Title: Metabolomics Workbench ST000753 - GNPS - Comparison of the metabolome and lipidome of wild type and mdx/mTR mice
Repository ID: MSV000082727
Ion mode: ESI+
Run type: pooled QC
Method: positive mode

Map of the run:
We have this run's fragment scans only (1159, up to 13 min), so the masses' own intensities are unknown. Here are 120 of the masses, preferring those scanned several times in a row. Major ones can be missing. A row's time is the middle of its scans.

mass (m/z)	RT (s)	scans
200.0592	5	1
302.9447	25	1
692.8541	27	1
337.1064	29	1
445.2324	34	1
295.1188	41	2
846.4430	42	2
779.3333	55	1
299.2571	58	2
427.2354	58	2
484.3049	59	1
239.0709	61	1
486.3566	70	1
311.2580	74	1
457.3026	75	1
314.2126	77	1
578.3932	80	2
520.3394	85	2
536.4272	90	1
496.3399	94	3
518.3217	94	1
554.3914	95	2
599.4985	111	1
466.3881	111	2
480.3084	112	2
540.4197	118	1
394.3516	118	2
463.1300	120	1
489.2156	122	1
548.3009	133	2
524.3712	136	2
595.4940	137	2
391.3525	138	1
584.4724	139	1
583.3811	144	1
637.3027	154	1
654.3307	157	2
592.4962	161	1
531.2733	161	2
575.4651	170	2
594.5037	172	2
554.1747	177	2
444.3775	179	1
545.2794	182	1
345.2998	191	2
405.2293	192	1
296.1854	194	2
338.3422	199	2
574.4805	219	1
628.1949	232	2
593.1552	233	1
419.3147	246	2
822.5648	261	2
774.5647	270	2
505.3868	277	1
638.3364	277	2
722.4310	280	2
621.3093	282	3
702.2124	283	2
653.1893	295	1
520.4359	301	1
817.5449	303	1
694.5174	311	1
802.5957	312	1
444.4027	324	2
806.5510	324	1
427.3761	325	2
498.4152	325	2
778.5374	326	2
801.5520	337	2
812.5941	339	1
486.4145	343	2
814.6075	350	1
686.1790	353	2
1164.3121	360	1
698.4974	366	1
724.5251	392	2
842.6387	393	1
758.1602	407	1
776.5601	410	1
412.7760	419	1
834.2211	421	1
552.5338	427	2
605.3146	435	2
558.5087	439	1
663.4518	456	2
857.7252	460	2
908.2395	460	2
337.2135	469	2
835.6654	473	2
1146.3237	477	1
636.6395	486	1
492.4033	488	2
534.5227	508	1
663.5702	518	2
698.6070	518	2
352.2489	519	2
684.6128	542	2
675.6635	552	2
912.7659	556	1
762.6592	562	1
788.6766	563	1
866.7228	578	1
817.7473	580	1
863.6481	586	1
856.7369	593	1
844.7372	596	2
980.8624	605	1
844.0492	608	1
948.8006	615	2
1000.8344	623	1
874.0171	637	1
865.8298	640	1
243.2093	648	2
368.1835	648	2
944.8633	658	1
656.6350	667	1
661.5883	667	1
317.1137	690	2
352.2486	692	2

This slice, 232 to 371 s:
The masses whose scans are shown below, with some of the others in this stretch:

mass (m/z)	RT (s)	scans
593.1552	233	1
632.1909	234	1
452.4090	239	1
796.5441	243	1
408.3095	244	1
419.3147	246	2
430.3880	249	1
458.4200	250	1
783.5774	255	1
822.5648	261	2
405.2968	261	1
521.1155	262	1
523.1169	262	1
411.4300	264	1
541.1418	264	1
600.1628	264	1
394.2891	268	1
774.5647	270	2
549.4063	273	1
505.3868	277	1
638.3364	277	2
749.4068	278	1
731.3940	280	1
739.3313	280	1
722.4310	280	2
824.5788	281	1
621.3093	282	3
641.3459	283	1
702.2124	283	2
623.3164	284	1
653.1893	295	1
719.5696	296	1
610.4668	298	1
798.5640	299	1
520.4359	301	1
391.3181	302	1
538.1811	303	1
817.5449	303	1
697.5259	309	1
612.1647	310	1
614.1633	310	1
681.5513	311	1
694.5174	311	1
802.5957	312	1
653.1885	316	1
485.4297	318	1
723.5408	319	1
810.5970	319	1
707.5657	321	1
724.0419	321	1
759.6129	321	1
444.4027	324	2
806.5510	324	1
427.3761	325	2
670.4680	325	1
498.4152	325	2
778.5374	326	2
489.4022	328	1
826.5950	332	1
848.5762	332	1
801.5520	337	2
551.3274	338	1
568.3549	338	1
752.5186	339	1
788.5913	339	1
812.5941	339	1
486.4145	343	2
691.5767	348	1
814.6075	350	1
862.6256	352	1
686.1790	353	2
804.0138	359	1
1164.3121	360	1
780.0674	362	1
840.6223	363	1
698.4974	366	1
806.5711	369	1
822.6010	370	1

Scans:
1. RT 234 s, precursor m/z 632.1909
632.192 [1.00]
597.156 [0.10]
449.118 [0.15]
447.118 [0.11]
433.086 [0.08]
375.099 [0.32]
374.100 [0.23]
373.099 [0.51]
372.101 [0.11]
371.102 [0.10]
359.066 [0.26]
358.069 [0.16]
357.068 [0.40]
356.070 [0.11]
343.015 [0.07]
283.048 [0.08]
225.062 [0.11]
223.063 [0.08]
Neutral losses: H2O + NH3 to 597.156. Formula: undetermined. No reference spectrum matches.

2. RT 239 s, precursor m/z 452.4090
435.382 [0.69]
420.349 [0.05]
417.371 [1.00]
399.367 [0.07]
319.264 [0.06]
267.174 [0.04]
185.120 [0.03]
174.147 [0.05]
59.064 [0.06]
Neutral losses: NH3 to 435.382, H2O + NH3 to 417.371. Candidate ion formulas, none certain: C28H54NO3+ 0.94. If C28H54NO3+: assigned ions: 435.382 C28H51O3+, 417.371 C28H49O2+. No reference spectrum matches.

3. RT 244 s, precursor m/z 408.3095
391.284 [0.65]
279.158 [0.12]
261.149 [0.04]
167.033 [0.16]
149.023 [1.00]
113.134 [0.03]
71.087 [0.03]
Ion C24H42NO4+, likely [M+NH4]+ of C24H38O4; structure open. Estimated probability 0.87.
Peaks:
149.023 C8H5O3+
167.033 C8H7O4+
279.158 C16H23O4+
391.284 C24H39O4+

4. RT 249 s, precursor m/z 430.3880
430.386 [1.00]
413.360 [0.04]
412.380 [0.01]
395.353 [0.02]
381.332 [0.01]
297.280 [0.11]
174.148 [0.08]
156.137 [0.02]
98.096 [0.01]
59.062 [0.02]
Ion formula probably C25H52NO4+. This scan alone may not settle the call. Estimated probability 0.86.
Peaks:
98.096 C6H12N+
174.148 C9H20NO2+
297.280 C19H37O2+
395.353 C25H47O3+
412.380 C25H50NO3+
413.360 C25H49O4+
430.386 C25H52NO4+ precursor

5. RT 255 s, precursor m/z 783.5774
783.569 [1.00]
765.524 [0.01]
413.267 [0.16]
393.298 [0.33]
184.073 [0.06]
Ion C46H80NaO8+, likely [M+Na]+ of C46H80O8; structure open. Estimated probability 0.82.

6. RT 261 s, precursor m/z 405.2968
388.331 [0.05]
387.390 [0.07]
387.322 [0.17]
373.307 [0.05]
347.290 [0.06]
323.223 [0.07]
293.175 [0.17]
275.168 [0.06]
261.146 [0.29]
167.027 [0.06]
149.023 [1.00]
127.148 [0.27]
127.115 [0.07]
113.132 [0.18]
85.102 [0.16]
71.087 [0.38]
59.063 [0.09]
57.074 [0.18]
Small ions: 127.148 C9H19+, 113.132 C8H17+, 85.102 C6H13+. Formula: undetermined. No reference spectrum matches.

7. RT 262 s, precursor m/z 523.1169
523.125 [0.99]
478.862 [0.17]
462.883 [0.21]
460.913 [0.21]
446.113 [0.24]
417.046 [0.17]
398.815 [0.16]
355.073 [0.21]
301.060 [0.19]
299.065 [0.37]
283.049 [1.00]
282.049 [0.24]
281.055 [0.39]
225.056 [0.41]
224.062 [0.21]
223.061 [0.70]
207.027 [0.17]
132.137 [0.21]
Small ions: 132.137 C7H18NO+. Formula: undetermined. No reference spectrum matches.

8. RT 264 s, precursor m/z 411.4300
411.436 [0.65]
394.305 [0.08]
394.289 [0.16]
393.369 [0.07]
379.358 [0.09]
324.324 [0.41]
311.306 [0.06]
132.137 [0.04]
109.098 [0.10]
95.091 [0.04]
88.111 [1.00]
Small ions: 88.111 C5H14N+. Candidate ion formulas, none certain: C26H55N2O+ 0.48. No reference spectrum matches.

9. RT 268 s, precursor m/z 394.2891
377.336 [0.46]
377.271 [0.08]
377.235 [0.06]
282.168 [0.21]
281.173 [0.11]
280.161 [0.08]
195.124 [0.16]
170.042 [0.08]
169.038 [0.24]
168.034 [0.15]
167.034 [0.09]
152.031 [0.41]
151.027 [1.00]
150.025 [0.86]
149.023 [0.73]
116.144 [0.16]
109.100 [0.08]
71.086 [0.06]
Small ions: 71.086 C5H11+. Formula: undetermined. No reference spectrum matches.

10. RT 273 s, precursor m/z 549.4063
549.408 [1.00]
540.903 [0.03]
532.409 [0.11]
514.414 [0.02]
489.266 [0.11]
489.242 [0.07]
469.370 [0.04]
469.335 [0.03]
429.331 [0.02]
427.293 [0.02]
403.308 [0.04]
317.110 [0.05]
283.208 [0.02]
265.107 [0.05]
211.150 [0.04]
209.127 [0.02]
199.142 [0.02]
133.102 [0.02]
Formula: undetermined. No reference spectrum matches.

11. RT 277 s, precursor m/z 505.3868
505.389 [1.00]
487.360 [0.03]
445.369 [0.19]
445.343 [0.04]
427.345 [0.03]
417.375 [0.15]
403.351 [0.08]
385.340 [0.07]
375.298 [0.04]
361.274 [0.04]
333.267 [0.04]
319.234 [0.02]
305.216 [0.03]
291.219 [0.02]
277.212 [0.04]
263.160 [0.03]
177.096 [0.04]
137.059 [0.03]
Formula: undetermined. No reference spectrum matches.

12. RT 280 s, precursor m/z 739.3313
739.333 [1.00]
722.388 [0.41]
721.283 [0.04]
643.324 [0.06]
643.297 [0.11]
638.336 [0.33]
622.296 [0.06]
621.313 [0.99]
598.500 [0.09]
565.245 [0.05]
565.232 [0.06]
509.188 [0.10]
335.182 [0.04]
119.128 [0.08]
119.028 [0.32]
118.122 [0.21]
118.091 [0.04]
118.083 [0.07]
Small ions: 119.128 C4H15N4+, 118.122 C6H16NO+. Formula: undetermined. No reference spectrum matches.

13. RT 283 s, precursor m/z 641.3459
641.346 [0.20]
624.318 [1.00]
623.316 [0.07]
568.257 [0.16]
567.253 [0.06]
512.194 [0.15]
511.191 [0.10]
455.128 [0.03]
Neutral losses: NH3 to 624.318. Candidate ion formulas, none certain: C41H45N4O3+ 0.19. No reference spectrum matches.

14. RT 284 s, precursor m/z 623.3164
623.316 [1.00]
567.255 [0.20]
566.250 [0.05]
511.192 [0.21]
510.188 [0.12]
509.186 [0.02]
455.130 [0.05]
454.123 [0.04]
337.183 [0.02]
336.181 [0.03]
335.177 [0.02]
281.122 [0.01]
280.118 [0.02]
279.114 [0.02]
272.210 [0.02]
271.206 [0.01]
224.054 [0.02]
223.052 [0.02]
Ion formula probably C33H51O7P2+. What was isolated is the M+2 isotope of that ion.

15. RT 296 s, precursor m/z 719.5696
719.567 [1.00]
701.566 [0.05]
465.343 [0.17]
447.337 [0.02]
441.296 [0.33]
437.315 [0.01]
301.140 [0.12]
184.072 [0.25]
Candidate ion formulas, none certain: C39H80N2O7P+ 0.43. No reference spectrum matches.

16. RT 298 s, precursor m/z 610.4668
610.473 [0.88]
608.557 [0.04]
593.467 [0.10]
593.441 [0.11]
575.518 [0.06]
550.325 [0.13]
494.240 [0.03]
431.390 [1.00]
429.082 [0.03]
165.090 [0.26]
Neutral losses: NH3 to 593.441. Candidate ion formulas, none certain: C35H64NO7+ 0.81. The first would be C35H60O7 as [M+NH4]+. If C35H64NO7+: fragment formulas: 593.441 C35H61O7+, 431.390 C29H51O2+, 165.090 C10H13O2+. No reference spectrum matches.

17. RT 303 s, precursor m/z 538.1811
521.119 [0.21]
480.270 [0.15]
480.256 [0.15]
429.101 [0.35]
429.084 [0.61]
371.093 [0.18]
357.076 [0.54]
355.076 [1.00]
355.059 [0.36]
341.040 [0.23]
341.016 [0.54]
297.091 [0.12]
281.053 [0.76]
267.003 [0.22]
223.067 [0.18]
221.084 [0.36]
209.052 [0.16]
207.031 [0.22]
Reads as siloxane background ion. Estimated probability 0.95.

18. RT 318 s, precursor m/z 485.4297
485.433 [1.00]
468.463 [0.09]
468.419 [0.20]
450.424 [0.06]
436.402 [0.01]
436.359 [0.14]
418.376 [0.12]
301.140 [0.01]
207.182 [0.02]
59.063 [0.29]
Ion formula C28H57N2O4+; adduct and structure open. This ion alone may not settle the call.

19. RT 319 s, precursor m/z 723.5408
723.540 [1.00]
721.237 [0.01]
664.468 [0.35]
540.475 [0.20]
Tentatively the lipid SM 34:2;O2 (C39H77N2O6P, [M+Na]+). Estimated probability 0.55.
Peaks:
664.468 C36H68NNaO6P+
723.540 C39H77N2NaO6P+ precursor

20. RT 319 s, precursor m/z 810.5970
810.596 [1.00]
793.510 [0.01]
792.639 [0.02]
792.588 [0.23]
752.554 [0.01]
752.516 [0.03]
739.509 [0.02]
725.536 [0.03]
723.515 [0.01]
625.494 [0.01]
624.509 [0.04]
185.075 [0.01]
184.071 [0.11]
Ion C46H85NO8P+, likely [M+H]+ of C46H84NO8P; structure open. Estimated probability 0.85. Class: Glycerophospholipids.
Peaks:
624.509 C37H71NO4P+
725.536 C41H76NO7P+•
792.588 C46H83NO7P+
810.596 C46H85NO8P+ precursor

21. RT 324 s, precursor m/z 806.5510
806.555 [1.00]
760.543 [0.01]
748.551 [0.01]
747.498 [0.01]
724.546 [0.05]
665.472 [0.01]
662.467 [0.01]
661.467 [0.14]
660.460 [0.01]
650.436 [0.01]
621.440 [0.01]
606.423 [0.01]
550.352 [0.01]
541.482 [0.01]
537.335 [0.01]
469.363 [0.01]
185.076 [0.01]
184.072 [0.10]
Ion formula probably C42H81NO11P+. Estimated probability 0.51.
Peaks:
184.072 C5H15NO4P+
469.363 C24H54O6P+
541.482 C33H65O5+
550.352 C27H53NO8P+
650.436 C33H65NO9P+
660.460 C35H67NO8P+
665.472 C35H70O9P+
724.546 C38H79NO9P+
748.551 C40H79NO9P+
806.555 C42H81NO11P+ precursor

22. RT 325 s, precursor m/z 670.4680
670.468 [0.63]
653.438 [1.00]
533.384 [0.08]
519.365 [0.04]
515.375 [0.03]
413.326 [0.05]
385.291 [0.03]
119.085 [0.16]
Ion C40H64NO7+, likely [M+NH4]+ of C40H60O7; structure open. Estimated probability 0.79.
Peaks:
119.085 C9H11+
413.326 C24H45O5+
519.365 C31H51O6+
533.384 C32H53O6+
653.438 C40H61O7+
670.468 C40H64NO7+ precursor

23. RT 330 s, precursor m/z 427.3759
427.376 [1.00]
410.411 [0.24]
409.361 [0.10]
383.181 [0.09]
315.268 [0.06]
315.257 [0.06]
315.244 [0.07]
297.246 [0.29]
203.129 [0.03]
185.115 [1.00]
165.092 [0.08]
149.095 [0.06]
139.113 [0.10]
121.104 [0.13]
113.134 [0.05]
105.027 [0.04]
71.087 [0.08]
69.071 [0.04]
Ion formula C26H51O4+; adduct and structure open. This scan alone may not settle the call.

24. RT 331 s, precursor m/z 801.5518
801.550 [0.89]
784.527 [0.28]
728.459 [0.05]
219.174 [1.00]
[M+NH4]+ of C48H69N3O6; best candidate, uncertain: Irganox 3114, CC(C)(C)c1cc(Cn2c(=O)n(Cc3cc(C(C)(C)C)c(O)c(C(C)(C)C)c3)c(=O)n(Cc3cc(C(C)(C)C)c(O)c(C(C)(C)C)c3)c2=O)cc(C(C)(C)C)c1O. Estimated probability 0.66.
Chance of each structure for C48H69N3O6 [M+NH4]+:
Irganox 3114, CC(C)(C)c1cc(Cn2c(=O)n(Cc3cc(C(C)(C)C)c(O)c(C(C)(C)C)c3)c(=O)n(Cc3cc(C(C)(C)C)c(O)c(C(C)(C)C)c3)c2=O)cc(C(C)(C)C)c1O (0.66)
something else (0.34)
Peaks:
219.174 C15H23O+
728.459 C44H62N3O6+
784.527 C48H70N3O6+
801.550 C48H73N4O6+ precursor

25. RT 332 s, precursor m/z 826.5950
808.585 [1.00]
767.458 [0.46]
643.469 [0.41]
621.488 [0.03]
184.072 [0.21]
Tentatively the lipid PC 38:4;O (C46H84NO9P, [M+H]+). This scan alone may not settle the call. Estimated probability 0.62.
Peaks:
184.072 C5H15NO4P+
643.469 C36H68O7P+
808.585 C46H83NO8P+

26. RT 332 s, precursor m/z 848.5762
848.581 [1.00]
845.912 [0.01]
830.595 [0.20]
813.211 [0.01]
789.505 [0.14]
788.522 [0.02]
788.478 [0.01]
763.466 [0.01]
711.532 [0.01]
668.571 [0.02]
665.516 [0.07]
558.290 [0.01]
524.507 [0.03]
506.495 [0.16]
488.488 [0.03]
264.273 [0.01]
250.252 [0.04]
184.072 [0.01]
Comes out with scan 25, and the two masses fit one molecule, C46H84NO9P, as [M+H]+ there and [M+Na]+ here. The ion is then C46H84NNaO9P+.
Peaks:
250.252 C17H32N+
788.522 C43H76NNaO8P+
789.505 C43H75NaO9P+
848.581 C46H84NNaO9P+ precursor

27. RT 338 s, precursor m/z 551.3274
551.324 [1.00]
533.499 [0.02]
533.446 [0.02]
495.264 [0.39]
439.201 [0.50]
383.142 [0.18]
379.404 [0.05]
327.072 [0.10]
Neutral losses: C4H8 to 495.264. Candidate ion formulas, none certain: C34H48O4P+ 0.29. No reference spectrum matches.

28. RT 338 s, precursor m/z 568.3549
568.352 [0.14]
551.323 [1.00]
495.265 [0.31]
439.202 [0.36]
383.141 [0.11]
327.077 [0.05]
Ion C34H51NO4P+, likely [M+NH4]+ of C34H47O4P; structure open.

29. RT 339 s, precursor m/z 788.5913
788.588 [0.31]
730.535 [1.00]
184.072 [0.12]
Ion formula probably C42H83N3O8P+. Estimated probability 0.58.
Chance of each structure for C42H82N3O8P [M+H]+:
CCCCCCCCCCCCCCCC(=O)OCC(COP(=O)([O-])OCC[N+](C)(C)C)OC(=O)CCCCCCCCCCCCC1(CCCC)N=N1 (0.14)
CCCCCCCCCCCCCCCCCC(=O)OCC(COP(=O)([O-])OCC[N+](C)(C)C)OC(=O)CCCCCCCCCCC1(CCCC)N=N1 (0.05)
CCCCCCCCCCCCCCCCCC(=O)OCC(COP(=O)([O-])OCC[N+](C)(C)C)OC(=O)CCCCC1(CCCCCCCCCC)N=N1 (0.03)
something else (0.78)
Peaks:
184.072 C7H10N3O3+
730.535 C40H77NO8P+
788.588 C42H83N3O8P+ precursor

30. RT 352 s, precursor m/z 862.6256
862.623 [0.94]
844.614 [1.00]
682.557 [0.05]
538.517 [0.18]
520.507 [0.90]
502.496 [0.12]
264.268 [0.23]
Tentatively the lipid Hex2Cer 34:1;O2 (C46H87NO13, [M+H]+). Estimated probability 0.67.
Peaks:
264.268 C18H34N+
502.496 C34H64NO+
520.507 C34H66NO2+
538.517 C34H68NO3+
682.557 C40H76NO7+
844.614 C46H86NO12+
862.623 C46H88NO13+ precursor

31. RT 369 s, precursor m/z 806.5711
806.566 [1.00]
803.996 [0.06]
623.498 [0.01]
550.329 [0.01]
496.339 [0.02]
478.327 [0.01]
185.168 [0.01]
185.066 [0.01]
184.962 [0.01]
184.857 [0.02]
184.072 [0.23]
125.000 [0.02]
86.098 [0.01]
[M+H]+ of PC 38:6, C46H80NO8P (rule-based lipid annotation). Sum composition; the individual chains are not resolved.
Peaks:
125.000 C2H6O4P+
184.072 C5H15NO4P+
550.329 C30H49NO6P+
806.566 C46H81NO8P+ precursor

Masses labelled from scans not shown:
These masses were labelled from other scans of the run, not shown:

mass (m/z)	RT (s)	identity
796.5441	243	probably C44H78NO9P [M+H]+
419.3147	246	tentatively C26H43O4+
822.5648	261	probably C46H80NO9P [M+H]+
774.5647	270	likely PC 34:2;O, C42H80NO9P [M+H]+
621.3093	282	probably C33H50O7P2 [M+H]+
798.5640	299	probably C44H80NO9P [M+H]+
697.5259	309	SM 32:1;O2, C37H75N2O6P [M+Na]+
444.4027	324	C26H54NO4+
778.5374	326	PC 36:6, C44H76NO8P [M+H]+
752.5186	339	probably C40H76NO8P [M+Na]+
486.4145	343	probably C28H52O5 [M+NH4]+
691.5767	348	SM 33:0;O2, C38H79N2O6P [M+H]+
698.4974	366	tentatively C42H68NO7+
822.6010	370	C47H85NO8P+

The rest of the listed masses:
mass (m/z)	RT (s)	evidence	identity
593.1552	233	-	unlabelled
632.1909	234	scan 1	unlabelled
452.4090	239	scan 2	unlabelled
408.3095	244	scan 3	probably C24H38O4 [M+NH4]+
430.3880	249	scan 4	tentatively C25H52NO4+
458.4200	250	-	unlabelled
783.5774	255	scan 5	probably C46H80O8 [M+Na]+
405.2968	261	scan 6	unlabelled
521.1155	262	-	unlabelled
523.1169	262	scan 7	unlabelled
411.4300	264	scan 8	unlabelled
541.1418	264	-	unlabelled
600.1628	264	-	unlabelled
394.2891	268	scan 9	unlabelled
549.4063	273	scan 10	unlabelled
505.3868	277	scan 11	unlabelled
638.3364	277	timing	probably [M+NH4]+ of the molecule that gives 621.3093 (C33H50O7P2)
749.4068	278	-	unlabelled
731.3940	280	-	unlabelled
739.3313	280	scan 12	unlabelled
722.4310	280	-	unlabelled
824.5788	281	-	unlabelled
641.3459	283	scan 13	unlabelled
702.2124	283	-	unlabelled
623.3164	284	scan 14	perhaps an isotope peak of C33H51O7P2+
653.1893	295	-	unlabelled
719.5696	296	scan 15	unlabelled
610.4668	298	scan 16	unlabelled
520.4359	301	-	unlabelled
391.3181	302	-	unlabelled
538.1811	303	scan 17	probably a siloxane background ion
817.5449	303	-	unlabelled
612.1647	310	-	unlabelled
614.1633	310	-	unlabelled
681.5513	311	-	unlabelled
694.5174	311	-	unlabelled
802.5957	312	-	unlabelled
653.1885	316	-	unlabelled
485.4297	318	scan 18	probably C28H57N2O4+
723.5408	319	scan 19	tentatively SM 34:2;O2, C39H77N2O6P [M+Na]+
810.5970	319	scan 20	probably C46H84NO8P [M+H]+
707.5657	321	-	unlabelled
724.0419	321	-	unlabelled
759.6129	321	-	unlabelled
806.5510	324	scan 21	tentatively C42H81NO11P+
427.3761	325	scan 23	probably C26H51O4+
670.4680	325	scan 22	probably C40H60O7 [M+NH4]+
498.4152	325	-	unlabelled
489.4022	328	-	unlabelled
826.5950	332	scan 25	tentatively PC 38:4;O, C46H84NO9P [M+H]+
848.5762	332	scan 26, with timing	probably [M+Na]+ of the molecule that gives 826.5950 (tentatively PC 38:4;O)
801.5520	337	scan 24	tentatively Irganox 3114, C48H69N3O6 [M+NH4]+, usually a lab contaminant
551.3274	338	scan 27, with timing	probably [M+H]+ of the molecule that gives 568.3549 (C34H47O4P)
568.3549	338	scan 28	probably C34H47O4P [M+NH4]+
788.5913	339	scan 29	tentatively C42H83N3O8P+
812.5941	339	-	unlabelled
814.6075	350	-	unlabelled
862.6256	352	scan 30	tentatively Hex2Cer 34:1;O2, C46H87NO13 [M+H]+
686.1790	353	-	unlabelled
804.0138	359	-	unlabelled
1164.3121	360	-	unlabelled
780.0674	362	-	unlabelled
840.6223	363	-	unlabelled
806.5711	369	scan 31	PC 38:6, C46H80NO8P [M+H]+

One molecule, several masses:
- At 282 s, 2 masses probably come from one molecule, C33H50O7P2: 621.3093 [M+H]+ and 638.3364 [M+NH4]+.
- At 332 s, 2 masses probably come from one molecule, tentatively PC 38:4;O (C46H84NO9P): 826.5950 [M+H]+ and 848.5762 [M+Na]+.
- At 338 s, 2 masses probably come from one molecule, C34H47O4P: 568.3549 [M+NH4]+ and 551.3274 [M+H]+.